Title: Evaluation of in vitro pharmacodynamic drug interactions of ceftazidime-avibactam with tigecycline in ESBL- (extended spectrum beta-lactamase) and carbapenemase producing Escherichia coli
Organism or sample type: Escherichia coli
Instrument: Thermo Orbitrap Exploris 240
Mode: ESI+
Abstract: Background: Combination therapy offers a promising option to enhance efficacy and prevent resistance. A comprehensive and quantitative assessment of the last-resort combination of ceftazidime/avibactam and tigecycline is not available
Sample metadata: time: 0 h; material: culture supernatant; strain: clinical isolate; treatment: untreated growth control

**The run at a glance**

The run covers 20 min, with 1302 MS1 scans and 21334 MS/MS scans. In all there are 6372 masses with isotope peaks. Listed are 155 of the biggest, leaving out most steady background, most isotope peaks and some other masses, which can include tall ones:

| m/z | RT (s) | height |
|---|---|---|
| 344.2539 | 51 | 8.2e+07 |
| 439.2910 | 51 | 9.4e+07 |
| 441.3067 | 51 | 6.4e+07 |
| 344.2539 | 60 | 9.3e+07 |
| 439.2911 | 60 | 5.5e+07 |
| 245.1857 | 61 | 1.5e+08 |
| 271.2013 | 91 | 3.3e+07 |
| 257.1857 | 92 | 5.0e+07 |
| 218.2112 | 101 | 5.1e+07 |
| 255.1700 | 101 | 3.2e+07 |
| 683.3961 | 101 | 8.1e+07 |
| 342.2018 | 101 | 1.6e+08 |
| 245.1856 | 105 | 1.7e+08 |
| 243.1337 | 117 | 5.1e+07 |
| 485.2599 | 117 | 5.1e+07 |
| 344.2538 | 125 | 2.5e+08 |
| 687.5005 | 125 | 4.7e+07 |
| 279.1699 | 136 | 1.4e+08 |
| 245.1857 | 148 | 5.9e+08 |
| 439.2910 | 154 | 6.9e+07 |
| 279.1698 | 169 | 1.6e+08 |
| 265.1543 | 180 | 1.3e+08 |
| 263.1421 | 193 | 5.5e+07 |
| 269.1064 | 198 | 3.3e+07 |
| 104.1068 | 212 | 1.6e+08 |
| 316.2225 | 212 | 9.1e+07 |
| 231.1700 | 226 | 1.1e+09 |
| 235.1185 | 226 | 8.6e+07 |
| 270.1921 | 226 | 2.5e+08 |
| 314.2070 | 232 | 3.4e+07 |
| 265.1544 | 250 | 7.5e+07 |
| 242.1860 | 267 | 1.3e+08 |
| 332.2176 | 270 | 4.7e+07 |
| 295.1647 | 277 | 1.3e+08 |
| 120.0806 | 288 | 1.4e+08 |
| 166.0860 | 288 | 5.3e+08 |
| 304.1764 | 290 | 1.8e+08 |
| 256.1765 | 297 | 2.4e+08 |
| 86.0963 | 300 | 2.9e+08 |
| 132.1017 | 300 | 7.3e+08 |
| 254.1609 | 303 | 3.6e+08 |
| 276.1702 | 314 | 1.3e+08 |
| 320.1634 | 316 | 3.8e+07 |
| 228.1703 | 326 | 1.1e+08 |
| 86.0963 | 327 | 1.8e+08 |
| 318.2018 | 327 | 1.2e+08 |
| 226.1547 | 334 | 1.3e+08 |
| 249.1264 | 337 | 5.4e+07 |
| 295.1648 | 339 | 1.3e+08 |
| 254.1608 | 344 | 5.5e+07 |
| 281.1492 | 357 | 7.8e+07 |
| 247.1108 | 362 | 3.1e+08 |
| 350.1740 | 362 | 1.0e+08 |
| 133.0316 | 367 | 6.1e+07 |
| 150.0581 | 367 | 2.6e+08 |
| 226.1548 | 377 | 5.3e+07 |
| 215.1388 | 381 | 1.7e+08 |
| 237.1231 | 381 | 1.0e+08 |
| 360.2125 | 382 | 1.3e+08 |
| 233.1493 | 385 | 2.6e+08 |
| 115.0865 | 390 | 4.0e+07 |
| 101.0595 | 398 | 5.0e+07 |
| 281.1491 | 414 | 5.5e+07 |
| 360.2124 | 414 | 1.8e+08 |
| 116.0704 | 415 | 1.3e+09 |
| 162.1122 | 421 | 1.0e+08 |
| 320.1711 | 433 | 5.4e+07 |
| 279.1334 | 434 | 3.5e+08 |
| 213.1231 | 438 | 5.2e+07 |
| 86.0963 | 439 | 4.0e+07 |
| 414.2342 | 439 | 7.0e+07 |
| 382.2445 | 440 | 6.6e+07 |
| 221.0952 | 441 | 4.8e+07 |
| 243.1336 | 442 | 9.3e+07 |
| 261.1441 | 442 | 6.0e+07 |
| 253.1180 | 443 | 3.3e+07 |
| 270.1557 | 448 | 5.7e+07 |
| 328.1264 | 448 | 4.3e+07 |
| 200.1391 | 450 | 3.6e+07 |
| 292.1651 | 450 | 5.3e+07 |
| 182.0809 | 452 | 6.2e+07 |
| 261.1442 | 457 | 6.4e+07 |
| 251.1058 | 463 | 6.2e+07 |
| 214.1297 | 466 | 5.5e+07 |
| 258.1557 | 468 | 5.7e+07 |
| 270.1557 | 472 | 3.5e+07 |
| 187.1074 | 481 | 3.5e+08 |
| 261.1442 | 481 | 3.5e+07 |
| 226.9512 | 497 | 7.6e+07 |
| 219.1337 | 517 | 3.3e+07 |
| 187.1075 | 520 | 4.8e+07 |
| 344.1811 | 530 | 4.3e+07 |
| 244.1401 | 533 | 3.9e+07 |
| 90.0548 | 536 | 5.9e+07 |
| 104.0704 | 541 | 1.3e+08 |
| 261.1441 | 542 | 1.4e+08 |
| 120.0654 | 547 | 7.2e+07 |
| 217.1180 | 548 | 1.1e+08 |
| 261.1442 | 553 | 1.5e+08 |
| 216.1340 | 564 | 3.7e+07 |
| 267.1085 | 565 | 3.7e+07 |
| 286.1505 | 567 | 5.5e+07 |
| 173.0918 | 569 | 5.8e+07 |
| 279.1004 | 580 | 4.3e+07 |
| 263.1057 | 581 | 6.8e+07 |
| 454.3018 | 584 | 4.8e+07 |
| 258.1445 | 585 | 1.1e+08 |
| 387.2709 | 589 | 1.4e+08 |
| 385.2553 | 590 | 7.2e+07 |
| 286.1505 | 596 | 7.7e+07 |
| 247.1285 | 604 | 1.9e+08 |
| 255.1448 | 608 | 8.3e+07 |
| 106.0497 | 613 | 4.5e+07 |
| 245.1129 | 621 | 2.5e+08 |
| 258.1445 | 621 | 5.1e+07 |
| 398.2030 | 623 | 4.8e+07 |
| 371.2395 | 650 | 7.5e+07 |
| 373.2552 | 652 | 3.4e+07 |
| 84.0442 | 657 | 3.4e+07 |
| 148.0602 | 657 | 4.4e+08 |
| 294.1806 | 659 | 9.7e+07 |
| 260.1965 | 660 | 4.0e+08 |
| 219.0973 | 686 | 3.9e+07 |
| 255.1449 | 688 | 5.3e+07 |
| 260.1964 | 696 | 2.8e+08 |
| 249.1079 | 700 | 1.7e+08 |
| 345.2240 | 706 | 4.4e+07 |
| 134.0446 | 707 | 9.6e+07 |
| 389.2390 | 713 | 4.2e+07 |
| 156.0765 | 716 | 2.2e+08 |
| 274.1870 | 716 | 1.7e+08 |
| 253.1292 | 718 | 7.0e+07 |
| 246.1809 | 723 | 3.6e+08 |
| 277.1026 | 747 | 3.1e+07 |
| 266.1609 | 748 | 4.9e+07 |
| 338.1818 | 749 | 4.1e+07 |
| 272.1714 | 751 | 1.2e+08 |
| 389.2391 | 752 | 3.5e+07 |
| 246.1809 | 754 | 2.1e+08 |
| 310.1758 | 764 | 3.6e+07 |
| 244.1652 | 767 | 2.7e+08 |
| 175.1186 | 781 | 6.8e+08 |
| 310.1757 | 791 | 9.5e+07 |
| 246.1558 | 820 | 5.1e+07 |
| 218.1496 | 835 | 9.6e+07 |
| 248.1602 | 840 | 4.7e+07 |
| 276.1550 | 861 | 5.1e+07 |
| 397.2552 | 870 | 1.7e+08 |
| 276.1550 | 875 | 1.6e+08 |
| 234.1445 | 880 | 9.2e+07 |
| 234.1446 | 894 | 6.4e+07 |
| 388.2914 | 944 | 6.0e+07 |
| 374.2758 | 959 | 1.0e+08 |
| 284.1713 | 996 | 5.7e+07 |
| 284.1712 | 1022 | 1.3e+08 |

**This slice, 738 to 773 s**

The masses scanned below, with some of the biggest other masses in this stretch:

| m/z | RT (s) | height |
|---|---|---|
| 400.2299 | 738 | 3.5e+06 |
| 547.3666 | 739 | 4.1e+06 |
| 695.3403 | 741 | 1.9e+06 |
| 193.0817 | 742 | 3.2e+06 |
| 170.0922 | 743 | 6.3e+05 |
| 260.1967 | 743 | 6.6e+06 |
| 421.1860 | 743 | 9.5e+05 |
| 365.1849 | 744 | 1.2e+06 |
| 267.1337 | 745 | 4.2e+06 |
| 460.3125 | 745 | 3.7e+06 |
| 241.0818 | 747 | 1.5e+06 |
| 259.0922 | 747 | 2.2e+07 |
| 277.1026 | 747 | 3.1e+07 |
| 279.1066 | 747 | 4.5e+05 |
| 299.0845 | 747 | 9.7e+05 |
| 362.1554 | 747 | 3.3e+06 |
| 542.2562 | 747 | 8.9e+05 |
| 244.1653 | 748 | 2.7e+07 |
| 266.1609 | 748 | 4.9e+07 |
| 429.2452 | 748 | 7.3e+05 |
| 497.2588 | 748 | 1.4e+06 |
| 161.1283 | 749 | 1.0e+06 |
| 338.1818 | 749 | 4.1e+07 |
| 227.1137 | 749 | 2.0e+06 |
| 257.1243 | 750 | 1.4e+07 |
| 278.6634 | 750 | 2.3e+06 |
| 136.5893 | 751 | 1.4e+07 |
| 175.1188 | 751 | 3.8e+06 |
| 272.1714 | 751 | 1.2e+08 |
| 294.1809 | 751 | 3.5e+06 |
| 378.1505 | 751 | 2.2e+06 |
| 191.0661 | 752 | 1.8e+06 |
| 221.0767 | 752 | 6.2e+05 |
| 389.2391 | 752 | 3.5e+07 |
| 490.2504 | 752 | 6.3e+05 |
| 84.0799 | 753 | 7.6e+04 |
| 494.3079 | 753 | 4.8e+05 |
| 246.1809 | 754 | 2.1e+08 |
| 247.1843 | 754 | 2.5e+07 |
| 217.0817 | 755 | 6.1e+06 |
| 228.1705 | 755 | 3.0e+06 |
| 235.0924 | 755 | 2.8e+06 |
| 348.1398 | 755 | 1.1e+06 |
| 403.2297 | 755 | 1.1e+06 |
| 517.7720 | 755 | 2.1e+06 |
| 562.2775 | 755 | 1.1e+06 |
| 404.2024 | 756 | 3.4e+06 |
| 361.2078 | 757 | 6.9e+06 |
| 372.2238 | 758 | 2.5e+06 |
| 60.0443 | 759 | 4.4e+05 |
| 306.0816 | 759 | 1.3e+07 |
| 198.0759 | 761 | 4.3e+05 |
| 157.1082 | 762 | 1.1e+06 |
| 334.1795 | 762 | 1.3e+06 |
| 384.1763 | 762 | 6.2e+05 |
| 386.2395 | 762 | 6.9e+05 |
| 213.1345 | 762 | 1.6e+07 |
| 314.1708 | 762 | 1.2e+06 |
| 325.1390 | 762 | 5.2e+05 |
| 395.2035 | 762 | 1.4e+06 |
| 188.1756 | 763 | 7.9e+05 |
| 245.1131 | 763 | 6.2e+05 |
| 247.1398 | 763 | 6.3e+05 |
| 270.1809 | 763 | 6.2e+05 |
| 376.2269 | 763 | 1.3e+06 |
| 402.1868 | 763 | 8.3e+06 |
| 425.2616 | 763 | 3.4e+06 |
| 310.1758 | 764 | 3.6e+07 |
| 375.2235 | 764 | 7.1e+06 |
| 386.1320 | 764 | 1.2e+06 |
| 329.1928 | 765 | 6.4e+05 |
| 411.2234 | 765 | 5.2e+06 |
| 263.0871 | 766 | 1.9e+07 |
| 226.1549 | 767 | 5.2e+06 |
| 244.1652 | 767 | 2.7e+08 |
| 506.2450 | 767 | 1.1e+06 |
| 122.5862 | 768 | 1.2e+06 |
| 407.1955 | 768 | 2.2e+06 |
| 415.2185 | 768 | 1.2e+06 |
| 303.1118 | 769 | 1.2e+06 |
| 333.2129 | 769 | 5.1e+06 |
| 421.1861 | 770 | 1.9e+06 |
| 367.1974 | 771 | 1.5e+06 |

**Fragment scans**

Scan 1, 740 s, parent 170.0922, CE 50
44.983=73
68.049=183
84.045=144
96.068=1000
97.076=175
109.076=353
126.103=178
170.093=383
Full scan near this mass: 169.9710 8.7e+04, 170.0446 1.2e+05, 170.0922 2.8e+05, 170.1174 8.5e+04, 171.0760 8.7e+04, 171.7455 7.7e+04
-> Neutral formula C7H11N3O2 ([M+H]+); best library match 3-methylhistidine, SMILES Cn1cncc1CC(N)C(=O)O. Alternative with the same formula: 1-Methyl-L-histidine (Cn1cnc(CC(N)C(=O)O)c1).
Fragment ions: 68.049 = C4H6N+ (C3H6N2O2 lost) | 97.076 = C5H9N2+ (C2H3NO2 lost) | 109.076 = C6H9N2+ (CH3NO2 lost) | 126.103 = C6H12N3+ (CO2 lost) | 170.093 = C7H12N3O2+ (precursor)

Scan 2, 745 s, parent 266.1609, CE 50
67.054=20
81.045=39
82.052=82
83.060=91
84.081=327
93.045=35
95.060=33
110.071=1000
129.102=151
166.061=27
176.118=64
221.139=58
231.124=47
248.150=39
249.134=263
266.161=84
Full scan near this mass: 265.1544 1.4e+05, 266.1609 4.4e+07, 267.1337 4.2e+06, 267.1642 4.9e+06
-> Ion formula C12H20N5O2+; adduct and structure open. Class: Carboxylic acids and derivatives.
Fragment ions: 83.060 = C4H7N2+ (C8H13N3O2 lost) | 84.081 = C5H10N+ (C7H10N4O2 lost) | 110.071 = C5H8N3+ (C7H12N2O2 lost) | 129.102 = C6H13N2O+ (C6H7N3O lost) | 176.118 = C10H14N3+ (C2H6N2O2 lost) | 231.124 = C12H15N4O+ (H2O + NH3 lost) | 249.134 = C12H17N4O2+ (NH3 lost) | 266.161 = C12H20N5O2+ (precursor)

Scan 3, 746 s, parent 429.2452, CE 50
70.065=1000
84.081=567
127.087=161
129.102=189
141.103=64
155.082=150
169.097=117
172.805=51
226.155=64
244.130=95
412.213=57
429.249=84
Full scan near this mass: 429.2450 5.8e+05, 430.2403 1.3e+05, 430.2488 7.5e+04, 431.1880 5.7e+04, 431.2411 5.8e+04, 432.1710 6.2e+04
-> C18H33N6O6+; most likely C18H32N6O6 as [M+H]+. No structure assigned. Class: Polypeptides.
Fragment ions: 70.065 = C4H8N+ | 84.081 = C5H10N+ | 127.087 = C6H11N2O+ | 129.102 = C6H13N2O+ | 141.103 = C7H13N2O+ | 155.082 = C7H11N2O2+ | 169.097 = C8H13N2O2+ | 226.155 = C11H20N3O2+ | 429.249 = C18H33N6O6+ (precursor)

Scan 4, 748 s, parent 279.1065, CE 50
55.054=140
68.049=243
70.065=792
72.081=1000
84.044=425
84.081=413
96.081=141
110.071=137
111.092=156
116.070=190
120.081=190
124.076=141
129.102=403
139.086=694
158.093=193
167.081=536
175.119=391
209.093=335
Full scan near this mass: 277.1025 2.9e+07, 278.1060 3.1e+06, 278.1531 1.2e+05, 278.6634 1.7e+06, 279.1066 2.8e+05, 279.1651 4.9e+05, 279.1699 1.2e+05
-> By mass alone: 167.081 C8H11N2O2+, 139.086 C7H11N2O+, 129.102 C6H13N2O+, 124.076 C7H10NO+, 116.070 C5H10NO2+, 110.071 C5H8N3+, 96.081 C6H10N+, 84.081 C5H10N+, 84.044 C4H6NO+, 72.081 C4H10N+, 70.065 C4H8N+, 68.049 C4H6N+, 55.054 C4H7+. Formula: undetermined. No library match. The spectrum may be mixed.

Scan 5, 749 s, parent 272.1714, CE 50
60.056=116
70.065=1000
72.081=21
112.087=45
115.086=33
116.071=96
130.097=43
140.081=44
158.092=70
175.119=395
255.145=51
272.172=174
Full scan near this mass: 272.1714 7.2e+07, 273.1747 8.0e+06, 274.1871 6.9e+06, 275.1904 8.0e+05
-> C11H22N5O3+; most likely C11H21N5O3 as [M+H]+. No structure assigned. Class: Carboxylic acids and derivatives.
Fragment ions: 70.065 = C4H8N+ | 112.087 = C5H10N3+ (C6H12N2O3 lost) | 116.071 = C5H10NO2+ (C6H12N4O lost) | 130.097 = C5H12N3O+ (C6H10N2O2 lost) | 140.081 = C6H10N3O+ (C5H12N2O2 lost) | 158.092 = C6H12N3O2+ (C5H10N2O lost) | 175.119 = C6H15N4O2+ (C5H7NO lost) | 255.145 = C11H19N4O3+ (NH3 lost) | 272.172 = C11H22N5O3+ (precursor)
Possible structures for C11H21N5O3 [M+H]+ (probability): 40% NC(N)=NCCCC(N)C(=O)N1CCCC1C(=O)O | 7% Prolylarginine, N=C(N)NCCCC(NC(=O)C1CCCN1)C(=O)O | 53% none of these

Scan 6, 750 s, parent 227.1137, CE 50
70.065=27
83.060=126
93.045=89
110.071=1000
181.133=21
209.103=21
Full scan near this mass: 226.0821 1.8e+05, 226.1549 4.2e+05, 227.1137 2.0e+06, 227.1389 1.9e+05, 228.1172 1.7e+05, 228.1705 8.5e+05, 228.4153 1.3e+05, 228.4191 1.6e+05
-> C9H15N4O3+; most likely C9H14N4O3 as [M+H]+. No structure assigned.
Fragment ions: 83.060 = C4H7N2+ (C5H8N2O3 lost) | 93.045 = C5H5N2+ (C4H10N2O3 lost) | 110.071 = C5H8N3+ (C4H7NO3 lost)
Possible structures for C9H14N4O3 [M+H]+ (probability): 12% CC(NC(=O)C(N)Cc1cnc[nH]1)C(=O)O | 3% Alanylhistidine, CC(N)C(=O)NC(Cc1cnc[nH]1)C(=O)O | 85% none of these

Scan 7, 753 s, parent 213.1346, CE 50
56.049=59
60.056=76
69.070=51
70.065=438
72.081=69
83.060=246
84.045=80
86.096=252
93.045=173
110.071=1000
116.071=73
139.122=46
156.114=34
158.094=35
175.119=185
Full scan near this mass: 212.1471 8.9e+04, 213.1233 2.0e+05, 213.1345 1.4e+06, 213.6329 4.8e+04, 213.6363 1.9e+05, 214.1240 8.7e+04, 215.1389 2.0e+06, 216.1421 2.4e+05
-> C9H17N4O2+; most likely C9H16N4O2 as [M+H]+. No structure assigned. Class: Carboxylic acids and derivatives.
Fragment ions: 56.049 = C3H6N+ (C6H11N3O2 lost) | 69.070 = C5H9+ (C4H8N4O2 lost) | 70.065 = C4H8N+ (C5H9N3O2 lost) | 72.081 = C4H10N+ (C5H7N3O2 lost) | 83.060 = C4H7N2+ (C5H10N2O2 lost) | 84.045 = C4H6NO+ (C5H11N3O lost) | 86.096 = C5H12N+ (C4H5N3O2 lost) | 93.045 = C5H5N2+ (C4H12N2O2 lost) | 110.071 = C5H8N3+ (C4H9NO2 lost) | 116.071 = C5H10NO2+ (C4H7N3 lost) | 139.122 = C8H15N2+ (CH2N2O2 lost) | 175.119 = C6H15N4O2+ (C3H2 lost)
Possible structures for C9H16N4O2 [M+H]+ (probability): 13% 3-aminopropyl (2S)-2-amino-3-(1H-imidazol-5-yl)propanoate, NCCCOC(=O)C(N)Cc1cnc[nH]1 | 6% NC(Cc1cnc[nH]1)C(=O)NCCCO (in silico) | 81% none of these

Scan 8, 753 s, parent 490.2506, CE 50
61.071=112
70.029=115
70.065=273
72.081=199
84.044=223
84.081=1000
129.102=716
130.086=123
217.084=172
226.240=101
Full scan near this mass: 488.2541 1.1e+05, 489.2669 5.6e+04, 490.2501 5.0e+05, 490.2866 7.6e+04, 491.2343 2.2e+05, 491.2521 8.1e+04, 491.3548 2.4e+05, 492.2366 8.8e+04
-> Ion formula C20H36N5O9+; adduct and structure open.
Fragment ions: 70.029 = C3H4NO+ | 70.065 = C4H8N+ | 72.081 = C4H10N+ | 84.044 = C4H6NO+ | 84.081 = C5H10N+ | 129.102 = C6H13N2O+ | 130.086 = C6H12NO2+ | 217.084 = C11H11N3O2+•

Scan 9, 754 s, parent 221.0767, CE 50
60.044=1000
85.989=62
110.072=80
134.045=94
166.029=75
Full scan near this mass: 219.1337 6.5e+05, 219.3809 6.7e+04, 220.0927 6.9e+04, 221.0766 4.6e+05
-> Best ion formula, uncertain: C7H13N2O6+. Class: Carboxylic acids and derivatives.
Fragment ions: 60.044 = C2H6NO+ (C5H7NO5 lost) | 134.045 = C4H8NO4+ (C3H5NO2 lost)
Possible structures for C7H12N2O6 [M+H]+ (probability): 20% H-ser-asp-oh, NC(CO)C(=O)NC(CC(=O)O)C(=O)O | 80% none of these

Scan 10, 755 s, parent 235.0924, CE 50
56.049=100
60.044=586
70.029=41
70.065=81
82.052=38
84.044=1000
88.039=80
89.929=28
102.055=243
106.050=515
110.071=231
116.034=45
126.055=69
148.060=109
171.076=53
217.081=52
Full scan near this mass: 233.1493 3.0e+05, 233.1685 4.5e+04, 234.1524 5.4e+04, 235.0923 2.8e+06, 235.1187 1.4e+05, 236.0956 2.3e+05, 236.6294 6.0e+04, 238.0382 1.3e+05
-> [M+H]+ of C8H14N2O6; a weak lead is H-glu-ser-oh, NC(CCC(=O)O)C(=O)NC(CO)C(=O)O or something close to it. Class: Carboxylic acids and derivatives.
Fragment ions: 56.049 = C3H6N+ (C5H9NO6 lost) | 60.044 = C2H6NO+ (C6H9NO5 lost) | 70.029 = C3H4NO+ (C5H11NO5 lost) | 70.065 = C4H8N+ (C4H7NO6 lost) | 84.044 = C4H6NO+ (C4H9NO5 lost) | 88.039 = C3H6NO2+ (C5H9NO4 lost) | 102.055 = C4H8NO2+ (C4H7NO4 lost) | 106.050 = C3H8NO3+ (C5H7NO3 lost) | 116.034 = C4H6NO3+ (C4H9NO3 lost) | 126.055 = C6H8NO2+ (C2H7NO4 lost) | 148.060 = C5H10NO4+ (C3H5NO2 lost) | 171.076 = C7H11N2O3+ (CH2O2 + H2O lost) | 217.081 = C8H13N2O5+ (H2O lost)

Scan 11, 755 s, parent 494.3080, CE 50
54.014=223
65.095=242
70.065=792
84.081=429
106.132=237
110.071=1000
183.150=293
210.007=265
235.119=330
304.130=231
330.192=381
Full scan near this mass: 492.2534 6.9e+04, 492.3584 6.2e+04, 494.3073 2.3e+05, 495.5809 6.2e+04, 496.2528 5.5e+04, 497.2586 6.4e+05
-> C23H40N7O5+; most likely C23H39N7O5 as [M+H]+. No structure assigned. Class: Polypeptides.
Fragment ions: 70.065 = C4H8N+ | 84.081 = C5H10N+ | 110.071 = C5H8N3+ | 235.119 = C11H15N4O2+ | 304.130 = C17H20O5+• | 330.192 = C17H24N5O2+ (C6H16N2O3 lost)
Possible structures for C23H39N7O5 [M+H]+ (probability): 8% CC(C)CC(NC(=O)C1CCCN1C(=O)C(N)Cc1cnc[nH]1)C(=O)NC(CCCCN)C(=O)O (in silico) | 6% CCC(C)C(NC(=O)C1CCCN1C(=O)C(N)Cc1cnc[nH]1)C(=O)NC(CCCCN)C(=O)O (in silico) | 86% none of these

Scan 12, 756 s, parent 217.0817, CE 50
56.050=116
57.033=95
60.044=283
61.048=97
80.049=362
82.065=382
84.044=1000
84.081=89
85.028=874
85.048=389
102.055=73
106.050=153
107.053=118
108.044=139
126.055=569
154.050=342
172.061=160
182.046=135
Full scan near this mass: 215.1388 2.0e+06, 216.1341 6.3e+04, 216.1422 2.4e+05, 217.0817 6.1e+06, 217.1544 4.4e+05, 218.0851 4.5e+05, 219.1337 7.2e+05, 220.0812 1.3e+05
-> Elutes with scan 10, and the two masses fit one molecule, C8H14N2O6, as [M+H]+ there and [M+H-H2O]+ here. That would make the ion C8H13N2O5+.
Fragment ions: 56.050 = C3H6N+ (C5H7NO5 lost) | 57.033 = C3H5O+ (C5H8N2O4 lost) | 60.044 = C2H6NO+ (C6H7NO4 lost) | 80.049 = C5H6N+ (C3H7NO5 lost) | 82.065 = C5H8N+ (C3H5NO5 lost) | 84.044 = C4H6NO+ (C4H7NO4 lost) | 84.081 = C5H10N+ (C3H3NO5 lost) | 85.028 = C4H5O2+ (C4H8N2O3 lost) | 102.055 = C4H8NO2+ (C4H5NO3 lost) | 106.050 = C3H8NO3+ (C5H5NO2 lost) | 108.044 = C6H6NO+ (C2H7NO4 lost) | 126.055 = C6H8NO2+ (C2H5NO3 lost) | 154.050 = C7H8NO3+ (CH5NO2 lost) | 172.061 = C7H10NO4+ (CH3NO lost) | 182.046 = C8H8NO4+ (H2O + NH3 lost)

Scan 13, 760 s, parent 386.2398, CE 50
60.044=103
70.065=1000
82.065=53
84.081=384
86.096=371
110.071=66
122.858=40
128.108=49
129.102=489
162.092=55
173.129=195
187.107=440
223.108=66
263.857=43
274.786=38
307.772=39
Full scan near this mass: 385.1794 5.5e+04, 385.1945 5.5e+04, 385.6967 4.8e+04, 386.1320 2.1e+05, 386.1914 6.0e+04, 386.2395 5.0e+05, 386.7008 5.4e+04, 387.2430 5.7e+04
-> C17H32N5O5+; most likely C17H31N5O5 as [M+H]+. No structure assigned. Class: Polypeptides.
Fragment ions: 60.044 = C2H6NO+ | 70.065 = C4H8N+ | 82.065 = C5H8N+ | 84.081 = C5H10N+ | 86.096 = C5H12N+ | 110.071 = C5H8N3+ | 128.108 = C7H14NO+ | 129.102 = C6H13N2O+ | 162.092 = C10H12NO+ | 173.129 = C8H17N2O2+ | 187.107 = C8H15N2O3+ (C9H17N3O2 lost) | 223.108 = C11H15N2O3+ (C6H17N3O2 lost)
Possible structures for C17H31N5O5 [M+H]+ (probability): 7% CC(N)C(=O)NC(CCCCN)C(=O)N1CCCC1C(=O)NC(C)C(=O)O (in silico) | 3% CC(NC(=O)C1CCCN1C(=O)C(C)NC(=O)C(N)CCCCN)C(=O)O (in silico) | 90% none of these

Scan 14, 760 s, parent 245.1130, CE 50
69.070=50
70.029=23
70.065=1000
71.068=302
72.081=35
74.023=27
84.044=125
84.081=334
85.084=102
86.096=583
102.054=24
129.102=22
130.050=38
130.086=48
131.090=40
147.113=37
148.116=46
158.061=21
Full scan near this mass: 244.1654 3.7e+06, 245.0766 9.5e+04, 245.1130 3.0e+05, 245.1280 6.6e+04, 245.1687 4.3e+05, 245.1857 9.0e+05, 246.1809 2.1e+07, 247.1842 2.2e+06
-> C10H17N2O5+; most likely C10H16N2O5 as [M+H]+. No structure assigned.
Fragment ions: 69.070 = C5H9+ (C5H8N2O5 lost) | 70.065 = C4H8N+ (C6H9NO5 lost) | 84.044 = C4H6NO+ (C6H11NO4 lost) | 84.081 = C5H10N+ (C5H7NO5 lost) | 86.096 = C5H12N+ (C5H5NO5 lost) | 130.086 = C6H12NO2+ (C4H5NO3 lost)
Possible structures for C10H16N2O5 [M+H]+ (probability): 43% Prolylglutamic acid, O=C(O)CCC(NC(=O)C1CCCN1)C(=O)O | 57% none of these

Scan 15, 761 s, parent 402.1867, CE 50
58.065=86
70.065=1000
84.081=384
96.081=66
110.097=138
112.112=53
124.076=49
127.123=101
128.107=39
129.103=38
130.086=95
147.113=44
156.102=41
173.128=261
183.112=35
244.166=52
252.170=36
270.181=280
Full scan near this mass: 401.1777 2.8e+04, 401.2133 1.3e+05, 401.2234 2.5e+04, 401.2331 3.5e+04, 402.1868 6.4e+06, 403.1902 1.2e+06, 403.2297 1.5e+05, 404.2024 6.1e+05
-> Tentative formulas, best first: C17H28N3O8+, score 0.80. Top candidate: [M+H]+ of C17H27N3O8. Under C17H28N3O8+: peaks explained: 270.181 C13H24N3O3+, 173.128 C8H17N2O2+, 156.102 C8H14NO2+, 147.113 C6H15N2O2+, 130.086 C6H12NO2+, 127.123 C7H15N2+, 124.076 C7H10NO+, 112.112 C7H14N+, 110.097 C7H12N+, 96.081 C6H10N+, 84.081 C5H10N+, 70.065 C4H8N+, 58.065 C3H8N+. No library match.

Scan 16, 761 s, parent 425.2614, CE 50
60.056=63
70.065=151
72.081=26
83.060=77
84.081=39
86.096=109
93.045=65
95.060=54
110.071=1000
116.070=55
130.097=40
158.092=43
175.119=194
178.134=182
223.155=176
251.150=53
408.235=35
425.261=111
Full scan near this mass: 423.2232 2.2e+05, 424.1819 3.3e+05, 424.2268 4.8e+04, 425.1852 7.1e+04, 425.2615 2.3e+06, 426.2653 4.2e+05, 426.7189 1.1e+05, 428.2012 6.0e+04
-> Elutes with scan 7, and together they fit one molecule, C9H16N4O2, as [M+H]+ there and [2M+H]+ here. From this scan alone: [M+H]+ of C18H32N8O4; a weak lead is CC(C)CC(NC(=O)C(N)Cc1cnc[nH]1)C(=O)NC(CCCN=C(N)N)C(=O)O or something close to it. Class: Polypeptides.
Fragment ions: 70.065 = C4H8N+ | 83.060 = C4H7N2+ | 86.096 = C5H12N+ | 93.045 = C5H5N2+ | 95.060 = C5H7N2+ | 110.071 = C5H8N3+ | 116.070 = C5H10NO2+ | 130.097 = C5H12N3O+ | 158.092 = C6H12N3O2+ | 175.119 = C6H15N4O2+ | 178.134 = C10H16N3+ | 223.155 = C11H19N4O+ | 251.150 = C12H19N4O2+ (C6H14N4O2 lost) | 425.261 = C18H33N8O4+ (precursor)
Possible structures for C18H32N8O4 [M+H]+ (probability): 17% CC(C)CC(NC(=O)C(N)Cc1cnc[nH]1)C(=O)NC(CCCN=C(N)N)C(=O)O | 11% histidylisoleucylarginine, CCC(C)C(NC(=O)C(N)Cc1cnc[nH]1)C(=O)NC(CCCN=C(N)N)C(=O)O | 72% none of these

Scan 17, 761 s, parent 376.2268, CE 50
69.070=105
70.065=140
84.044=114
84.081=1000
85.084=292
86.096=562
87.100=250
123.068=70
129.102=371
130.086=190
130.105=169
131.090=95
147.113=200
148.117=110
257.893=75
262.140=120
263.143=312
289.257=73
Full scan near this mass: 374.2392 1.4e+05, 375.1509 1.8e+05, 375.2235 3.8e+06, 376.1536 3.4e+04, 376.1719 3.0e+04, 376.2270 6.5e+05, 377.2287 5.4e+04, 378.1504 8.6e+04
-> [M+H]+ of C16H30N4O6; a weak lead is Lys-Ile-Asp, CCC(C)C(NC(=O)C(N)CCCCN)C(=O)NC(CC(=O)O)C(=O)O or something close to it. Class: Polypeptides. What was isolated is the M+1 isotope of that ion.

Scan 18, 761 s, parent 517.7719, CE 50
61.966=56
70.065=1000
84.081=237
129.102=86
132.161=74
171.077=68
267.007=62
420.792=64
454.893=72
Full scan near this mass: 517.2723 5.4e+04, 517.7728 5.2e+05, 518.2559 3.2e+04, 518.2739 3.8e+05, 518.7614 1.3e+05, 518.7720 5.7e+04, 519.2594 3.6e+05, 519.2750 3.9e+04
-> By mass alone: 129.102 C6H13N2O+, 84.081 C5H10N+, 70.065 C4H8N+. Formula: undetermined. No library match.

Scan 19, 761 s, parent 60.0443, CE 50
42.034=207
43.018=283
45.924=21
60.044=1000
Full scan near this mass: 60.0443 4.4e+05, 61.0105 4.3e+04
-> Ion formula C2H6NO+; adduct and structure open.
Fragment ions: 42.034 = C2H4N+ (H2O lost) | 43.018 = C2H3O+ (NH3 lost) | 60.044 = C2H6NO+ (precursor)

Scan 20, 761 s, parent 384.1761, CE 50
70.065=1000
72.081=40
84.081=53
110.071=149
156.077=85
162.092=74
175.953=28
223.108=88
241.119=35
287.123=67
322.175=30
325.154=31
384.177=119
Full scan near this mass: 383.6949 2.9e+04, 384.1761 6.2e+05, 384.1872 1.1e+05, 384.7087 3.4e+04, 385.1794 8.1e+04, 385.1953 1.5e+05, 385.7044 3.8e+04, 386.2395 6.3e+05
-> Best ion formula, uncertain: C17H26N3O7+.
Fragment ions: 70.065 = C4H8N+ | 72.081 = C4H10N+ | 84.081 = C5H10N+ | 110.071 = C5H8N3+ | 156.077 = C6H10N3O2+ | 162.092 = C10H12NO+ | 223.108 = C11H15N2O3+ (C6H11NO4 lost) | 287.123 = C12H19N2O6+ (C5H7NO lost) | 384.177 = C17H26N3O7+ (precursor)

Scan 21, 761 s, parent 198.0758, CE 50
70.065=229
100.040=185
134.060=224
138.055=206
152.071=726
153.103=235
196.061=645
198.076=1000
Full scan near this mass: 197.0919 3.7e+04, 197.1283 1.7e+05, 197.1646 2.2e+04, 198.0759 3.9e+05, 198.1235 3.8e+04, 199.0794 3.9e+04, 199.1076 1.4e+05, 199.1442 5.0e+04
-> C9H12NO4+; most likely C9H11NO4 as [M+H]+. No structure assigned.
Fragment ions: 70.065 = C4H8N+ (C5H4O4 lost) | 100.040 = C4H6NO2+ (C5H6O2 lost) | 134.060 = C8H8NO+ (CH2O2 + H2O lost) | 138.055 = C7H8NO2+ (C2H4O2 lost) | 152.071 = C8H10NO2+ (CH2O2 lost) | 198.076 = C9H12NO4+ (precursor)
Possible structures for C9H11NO4 [M+H]+ (probability): 24% dopa, NC(Cc1ccc(O)c(O)c1)C(=O)O | 4% 2-(4-hydroxy-3,5-dimethyl-6-oxo-1H-pyridin-2-yl)acetic acid, Cc1c(O)nc(CC(=O)O)c(C)c1O | 3% 3, 4 Dihydroxy phenyl alanine, CC(Nc1ccc(O)c(O)c1)C(=O)O | 69% none of these

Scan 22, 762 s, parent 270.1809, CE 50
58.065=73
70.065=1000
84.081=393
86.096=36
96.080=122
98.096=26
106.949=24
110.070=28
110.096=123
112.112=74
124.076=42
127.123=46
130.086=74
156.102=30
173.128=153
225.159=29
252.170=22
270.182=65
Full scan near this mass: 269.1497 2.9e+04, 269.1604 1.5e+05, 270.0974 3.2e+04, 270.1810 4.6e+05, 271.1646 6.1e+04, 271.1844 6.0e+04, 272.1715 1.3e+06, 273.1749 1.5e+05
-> Best ion formula, uncertain: C13H24N3O3+.
Fragment ions: 58.065 = C3H8N+ | 70.065 = C4H8N+ | 84.081 = C5H10N+ (C8H14N2O3 lost) | 96.080 = C6H10N+ (C7H14N2O3 lost) | 110.096 = C7H12N+ (C6H12N2O3 lost) | 112.112 = C7H14N+ (C6H10N2O3 lost) | 124.076 = C7H10NO+ (C6H14N2O2 lost) | 127.123 = C7H15N2+ (C6H9NO3 lost) | 130.086 = C6H12NO2+ (C7H12N2O lost) | 173.128 = C8H17N2O2+ (C5H7NO lost) | 270.182 = C13H24N3O3+ (precursor)

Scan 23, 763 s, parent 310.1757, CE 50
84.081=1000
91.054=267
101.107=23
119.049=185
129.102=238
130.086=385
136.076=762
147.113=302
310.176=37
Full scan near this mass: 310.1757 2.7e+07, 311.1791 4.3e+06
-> [M+H]+ of C15H23N3O4; probably tyrosyllysine, NCCCCC(NC(=O)C(N)Cc1ccc(O)cc1)C(=O)O or a near isomer.
Fragment ions: 84.081 = C5H10N+ | 91.054 = C7H7+ | 119.049 = C8H7O+ (C7H17N3O3 lost) | 129.102 = C6H13N2O+ (C9H11NO3 lost) | 130.086 = C6H12NO2+ (C9H12N2O2 lost) | 136.076 = C8H10NO+ (C7H14N2O3 lost) | 147.113 = C6H15N2O2+ (C9H9NO2 lost) | 310.176 = C15H24N3O4+ (precursor)

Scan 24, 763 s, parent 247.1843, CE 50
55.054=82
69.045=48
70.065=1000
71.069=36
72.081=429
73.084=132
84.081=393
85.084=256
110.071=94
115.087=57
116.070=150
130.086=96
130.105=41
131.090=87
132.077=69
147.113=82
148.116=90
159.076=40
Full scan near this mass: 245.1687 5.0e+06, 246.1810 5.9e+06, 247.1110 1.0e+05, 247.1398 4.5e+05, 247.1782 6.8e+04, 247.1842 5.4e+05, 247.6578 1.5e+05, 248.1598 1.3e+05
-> C11H24N3O3+; most likely C11H23N3O3 as [M+H]+. No structure assigned. Class: Carboxylic acids and derivatives. What was isolated is the M+1 isotope of that ion. The spectrum may be mixed.

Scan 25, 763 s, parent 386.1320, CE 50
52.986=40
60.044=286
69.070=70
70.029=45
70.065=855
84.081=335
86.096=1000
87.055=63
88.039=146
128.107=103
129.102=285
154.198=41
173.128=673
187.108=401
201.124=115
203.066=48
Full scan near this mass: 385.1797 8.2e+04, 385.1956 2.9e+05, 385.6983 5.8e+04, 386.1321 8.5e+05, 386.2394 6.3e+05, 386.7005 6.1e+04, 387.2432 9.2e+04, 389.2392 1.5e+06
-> C12H25N3O9P+; most likely C12H24N3O9P as [M+H]+. No structure assigned.
Fragment ions: 60.044 = C2H6NO+ | 69.070 = C5H9+ | 70.029 = C3H4NO+ | 70.065 = C4H8N+ | 84.081 = C5H10N+ | 86.096 = C5H12N+ | 87.055 = C3H7N2O+ | 88.039 = C3H6NO2+ | 128.107 = C7H14NO+ | 129.102 = C6H13N2O+ | 173.128 = C8H17N2O2+ | 187.108 = C8H15N2O3+ (C4H10NO6P lost) | 203.066 = C7H11N2O5+ (C5H14NO4P lost)
Possible structures for C12H24N3O9P [M+H]+ (probability): 7% CC(C)CC(NC(=O)C(N)CO)C(=O)NC(COP(=O)(O)O)C(=O)O (in silico) | 4% CCC(C)C(NC(=O)C(N)CO)C(=O)NC(COP(=O)(O)O)C(=O)O (in silico) | 89% none of these

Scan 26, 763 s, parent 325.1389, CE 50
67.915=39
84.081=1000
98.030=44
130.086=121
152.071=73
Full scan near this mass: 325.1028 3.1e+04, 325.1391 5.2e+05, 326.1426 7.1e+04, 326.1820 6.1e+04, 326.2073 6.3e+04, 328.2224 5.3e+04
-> Best ion formula, uncertain: C15H21N2O6+.
Fragment ions: 84.081 = C5H10N+ | 130.086 = C6H12NO2+ (C9H9NO4 lost) | 152.071 = C8H10NO2+ (C7H11NO4 lost)

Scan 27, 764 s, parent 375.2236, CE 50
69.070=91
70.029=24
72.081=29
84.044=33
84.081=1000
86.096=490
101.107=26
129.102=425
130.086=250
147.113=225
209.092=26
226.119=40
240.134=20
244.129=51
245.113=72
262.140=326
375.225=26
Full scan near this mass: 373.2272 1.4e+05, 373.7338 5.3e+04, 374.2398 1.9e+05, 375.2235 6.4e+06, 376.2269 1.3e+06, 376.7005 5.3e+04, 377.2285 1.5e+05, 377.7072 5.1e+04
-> C16H31N4O6+; most likely C16H30N4O6 as [M+H]+. No structure assigned.
Fragment ions: 69.070 = C5H9+ | 84.081 = C5H10N+ | 86.096 = C5H12N+ | 129.102 = C6H13N2O+ | 130.086 = C6H12NO2+ | 147.113 = C6H15N2O2+ | 226.119 = C10H16N3O3+ (C6H15NO3 lost) | 244.129 = C10H18N3O4+ (C6H13NO2 lost) | 245.113 = C10H17N2O5+ (C6H14N2O lost) | 262.140 = C10H20N3O5+ (C6H11NO lost) | 375.225 = C16H31N4O6+ (precursor)
Possible structures for C16H30N4O6 [M+H]+ (probability): 24% isoleucylaspartyllysine, CCC(C)C(N)C(=O)NC(CC(=O)O)C(=O)NC(CCCCN)C(=O)O | 7% leucylaspartyllysine, CC(C)CC(N)C(=O)NC(CC(=O)O)C(=O)NC(CCCCN)C(=O)O | 69% none of these

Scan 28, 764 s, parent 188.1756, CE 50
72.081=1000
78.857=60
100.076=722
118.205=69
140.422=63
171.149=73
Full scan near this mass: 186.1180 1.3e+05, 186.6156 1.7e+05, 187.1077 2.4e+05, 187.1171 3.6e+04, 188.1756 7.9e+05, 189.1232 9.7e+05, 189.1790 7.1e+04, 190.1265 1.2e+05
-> [M+H]+ of C9H21N3O, probably N1-Acetylspermidine, CC(=O)NCCCNCCCCN. Class: Carboximidic acids and derivatives.
Fragment ions: 72.081 = C4H10N+ from *CCCCN | 100.076 = C5H10NO+ from *CCCNC(C)=O | 171.149 = C9H19N2O+ (NH3 lost)
Possible structures for C9H21N3O [M+H]+ (probability): 71% N1-Acetylspermidine, CC(=O)NCCCNCCCCN | 29% none of these

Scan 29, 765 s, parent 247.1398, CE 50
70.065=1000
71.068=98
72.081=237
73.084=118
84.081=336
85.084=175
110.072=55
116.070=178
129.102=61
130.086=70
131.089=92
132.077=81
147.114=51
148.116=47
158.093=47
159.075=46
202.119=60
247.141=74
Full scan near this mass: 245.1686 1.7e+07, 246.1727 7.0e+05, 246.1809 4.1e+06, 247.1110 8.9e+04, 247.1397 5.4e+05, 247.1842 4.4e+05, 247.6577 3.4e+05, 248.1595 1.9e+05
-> Best ion formula, uncertain: C9H19N4O4+. Class: Carboxylic acids and derivatives. The spectrum may be mixed.
Fragment ions: 70.065 = C4H8N+ (C5H11N3O4 lost) | 72.081 = C4H10N+ (C5H9N3O4 lost) | 84.081 = C5H10N+ (C4H9N3O4 lost) | 110.072 = C5H8N3+ (C4H11NO4 lost) | 116.070 = C5H10NO2+ (C4H9N3O2 lost) | 129.102 = C6H13N2O+ (C3H6N2O3 lost) | 130.086 = C6H12NO2+ (C3H7N3O2 lost) | 132.077 = C4H10N3O2+ (C5H9NO2 lost) | 158.093 = C6H12N3O2+ (C3H7NO2 lost) | 202.119 = C8H16N3O3+ (CH3NO lost) | 247.141 = C9H19N4O4+ (precursor)

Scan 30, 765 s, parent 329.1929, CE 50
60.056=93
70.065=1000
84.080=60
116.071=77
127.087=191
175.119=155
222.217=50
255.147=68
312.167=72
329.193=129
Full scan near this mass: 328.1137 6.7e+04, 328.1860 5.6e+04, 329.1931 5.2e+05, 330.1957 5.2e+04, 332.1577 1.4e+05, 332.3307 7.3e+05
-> [M+H]+ of C13H24N6O4; a weak lead is H-Gly-Pro-Arg-OH, NCC(=O)N1CCCC1C(=O)NC(CCCN=C(N)N)C(=O)O or something close to it. Class: Polypeptides.
Fragment ions: 70.065 = C4H8N+ | 84.080 = C5H10N+ | 116.071 = C5H10NO2+ | 127.087 = C6H11N2O+ | 175.119 = C6H15N4O2+ (C7H10N2O2 lost) | 312.167 = C13H22N5O4+ (NH3 lost) | 329.193 = C13H25N6O4+ (precursor)

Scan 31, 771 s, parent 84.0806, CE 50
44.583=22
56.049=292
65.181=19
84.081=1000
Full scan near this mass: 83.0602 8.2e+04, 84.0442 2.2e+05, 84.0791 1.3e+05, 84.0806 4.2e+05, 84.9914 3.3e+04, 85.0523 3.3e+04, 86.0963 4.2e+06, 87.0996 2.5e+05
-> This mass peaks at the same time as that of scan 8, which has this ion among its fragments, so it may be a piece formed before the scan. Going by this scan only: C5H10N+; most likely C5H9N as [M+H]+. No structure assigned. A better scan would help confirm this.
Fragment ions: 56.049 = C3H6N+ (C2H4 lost) | 84.081 = C5H10N+ (precursor)
Possible structures for C5H9N [M+H]+ (probability): 22% 2-Methylbutyronitrile, CCC(C)C#N | 78% none of these

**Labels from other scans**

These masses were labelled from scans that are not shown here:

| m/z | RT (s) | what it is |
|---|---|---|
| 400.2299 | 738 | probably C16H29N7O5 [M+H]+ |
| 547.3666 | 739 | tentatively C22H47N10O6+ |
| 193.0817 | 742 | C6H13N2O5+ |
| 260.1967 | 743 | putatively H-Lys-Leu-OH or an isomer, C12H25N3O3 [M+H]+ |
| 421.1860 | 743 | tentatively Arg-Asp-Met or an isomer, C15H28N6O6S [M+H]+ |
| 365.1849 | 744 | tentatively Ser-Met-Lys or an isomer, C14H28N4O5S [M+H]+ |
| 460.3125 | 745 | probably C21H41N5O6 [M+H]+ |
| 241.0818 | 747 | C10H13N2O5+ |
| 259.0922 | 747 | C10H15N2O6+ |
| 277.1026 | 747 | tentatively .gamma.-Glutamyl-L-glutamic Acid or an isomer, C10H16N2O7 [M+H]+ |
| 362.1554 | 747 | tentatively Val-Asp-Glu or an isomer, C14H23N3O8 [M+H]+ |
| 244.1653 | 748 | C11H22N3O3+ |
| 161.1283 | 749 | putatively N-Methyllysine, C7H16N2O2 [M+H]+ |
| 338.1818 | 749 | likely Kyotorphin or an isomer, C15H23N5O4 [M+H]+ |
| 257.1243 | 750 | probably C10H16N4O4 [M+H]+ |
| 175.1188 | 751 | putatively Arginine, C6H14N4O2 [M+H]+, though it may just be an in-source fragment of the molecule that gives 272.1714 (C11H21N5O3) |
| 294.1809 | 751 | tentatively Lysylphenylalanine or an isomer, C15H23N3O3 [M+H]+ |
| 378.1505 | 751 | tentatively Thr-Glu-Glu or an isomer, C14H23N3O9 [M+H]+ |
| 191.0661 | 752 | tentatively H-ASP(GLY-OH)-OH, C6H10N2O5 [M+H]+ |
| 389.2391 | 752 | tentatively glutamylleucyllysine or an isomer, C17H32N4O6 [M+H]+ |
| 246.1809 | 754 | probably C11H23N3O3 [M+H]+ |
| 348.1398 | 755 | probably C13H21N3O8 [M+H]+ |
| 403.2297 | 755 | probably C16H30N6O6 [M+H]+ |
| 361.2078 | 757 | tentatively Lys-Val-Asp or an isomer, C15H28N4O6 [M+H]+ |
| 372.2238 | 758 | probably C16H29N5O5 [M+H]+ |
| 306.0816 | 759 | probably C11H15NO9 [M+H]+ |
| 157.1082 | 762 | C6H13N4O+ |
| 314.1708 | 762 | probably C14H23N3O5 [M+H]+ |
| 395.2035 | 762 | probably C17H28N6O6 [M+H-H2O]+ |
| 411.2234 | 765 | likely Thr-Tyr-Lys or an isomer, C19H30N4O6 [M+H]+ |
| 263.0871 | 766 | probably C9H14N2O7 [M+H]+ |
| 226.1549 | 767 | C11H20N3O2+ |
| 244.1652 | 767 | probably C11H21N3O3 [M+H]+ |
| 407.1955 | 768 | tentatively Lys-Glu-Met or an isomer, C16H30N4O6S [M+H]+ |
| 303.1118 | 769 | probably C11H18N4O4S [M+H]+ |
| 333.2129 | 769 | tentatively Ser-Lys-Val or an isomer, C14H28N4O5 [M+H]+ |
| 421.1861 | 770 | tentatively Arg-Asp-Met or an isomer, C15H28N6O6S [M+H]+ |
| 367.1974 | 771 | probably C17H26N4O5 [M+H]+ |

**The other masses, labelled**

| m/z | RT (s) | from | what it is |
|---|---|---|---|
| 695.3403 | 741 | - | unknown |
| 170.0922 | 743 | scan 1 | putatively 3-methylhistidine or an isomer, C7H11N3O2 [M+H]+ |
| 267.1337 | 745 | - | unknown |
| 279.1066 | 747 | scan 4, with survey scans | probably an isotope peak of 277.1026 |
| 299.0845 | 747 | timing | probably [M+Na]+ of the molecule that gives 277.1026 (tentatively .gamma.-Glutamyl-L-glutamic Acid or an isomer) |
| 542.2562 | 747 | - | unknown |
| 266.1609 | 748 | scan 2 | C12H20N5O2+ |
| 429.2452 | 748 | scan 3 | probably C18H32N6O6 [M+H]+ |
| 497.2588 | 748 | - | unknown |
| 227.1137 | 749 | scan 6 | probably C9H14N4O3 [M+H]+ |
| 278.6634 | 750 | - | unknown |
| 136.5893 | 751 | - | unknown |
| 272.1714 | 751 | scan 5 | probably C11H21N5O3 [M+H]+ |
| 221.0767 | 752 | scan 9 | tentatively C7H13N2O6+ |
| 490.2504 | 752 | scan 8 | C20H36N5O9+ |
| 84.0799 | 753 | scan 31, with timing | C5H10N+, probably an in-source fragment of the molecule that gives 490.2504 (C20H36N5O9+) |
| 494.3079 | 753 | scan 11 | probably C23H39N7O5 [M+H]+ |
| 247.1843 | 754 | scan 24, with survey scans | probably an isotope peak of 246.1809 |
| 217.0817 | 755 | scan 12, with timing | probably [M+H-H2O]+ of the molecule that gives 235.0924 (tentatively H-glu-ser-oh or an isomer) |
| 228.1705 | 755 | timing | probably [M+H-H2O]+ of the molecule that gives 246.1809 (C11H23N3O3) |
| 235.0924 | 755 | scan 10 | tentatively H-glu-ser-oh or an isomer, C8H14N2O6 [M+H]+ |
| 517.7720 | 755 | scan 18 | unknown |
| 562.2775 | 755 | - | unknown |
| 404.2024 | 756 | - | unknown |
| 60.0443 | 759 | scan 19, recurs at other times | C2H6NO+ (perhaps background, or a peak's tail) |
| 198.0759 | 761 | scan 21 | probably C9H11NO4 [M+H]+ |
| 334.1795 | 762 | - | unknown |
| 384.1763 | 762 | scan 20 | tentatively C17H26N3O7+ |
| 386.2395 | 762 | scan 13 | probably C17H31N5O5 [M+H]+ |
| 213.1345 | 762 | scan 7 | probably C9H16N4O2 [M+H]+ |
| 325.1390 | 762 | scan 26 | tentatively C15H21N2O6+ |
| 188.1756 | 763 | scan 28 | likely N1-Acetylspermidine, C9H21N3O [M+H]+ |
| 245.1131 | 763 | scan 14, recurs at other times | probably C10H16N2O5 [M+H]+ (perhaps background, or a peak's tail) |
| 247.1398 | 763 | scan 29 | tentatively C9H19N4O4+ (the spectrum may be mixed) |
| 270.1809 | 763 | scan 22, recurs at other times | tentatively C13H24N3O3+ (perhaps background, or a peak's tail) |
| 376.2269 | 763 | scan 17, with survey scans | probably an isotope peak of 375.2235 |
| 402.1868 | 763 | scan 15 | unknown |
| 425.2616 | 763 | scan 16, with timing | tentatively CC(C)CC(NC(=O)C(N)Cc1cnc[nH]1)C(=O)NC(CCCN=C(N)N)C(=O)O or an isomer, C18H32N8O4 [M+H]+, though it may just be [2M+H]+ of the molecule that gives 213.1345 (C9H16N4O2) |
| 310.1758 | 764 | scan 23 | likely tyrosyllysine or an isomer, C15H23N3O4 [M+H]+ |
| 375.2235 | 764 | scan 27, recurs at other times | probably C16H30N4O6 [M+H]+ (perhaps background, or a peak's tail) |
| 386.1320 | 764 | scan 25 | probably C12H24N3O9P [M+H]+ |
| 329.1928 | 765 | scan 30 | tentatively H-Gly-Pro-Arg-OH or an isomer, C13H24N6O4 [M+H]+ |
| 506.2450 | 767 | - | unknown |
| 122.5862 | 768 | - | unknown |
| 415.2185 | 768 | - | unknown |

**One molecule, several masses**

- At 747 s, 2 masses probably come from one molecule, tentatively .gamma.-Glutamyl-L-glutamic Acid or an isomer (C10H16N2O7): 277.1026 [M+H]+ and 299.0845 [M+Na]+.
- At 754 s, 2 masses probably come from one molecule, C11H23N3O3: 246.1809 [M+H]+ and 228.1705 [M+H-H2O]+.
- At 755 s, 2 masses probably come from one molecule, tentatively H-glu-ser-oh or an isomer (C8H14N2O6): 235.0924 [M+H]+ and 217.0817 [M+H-H2O]+.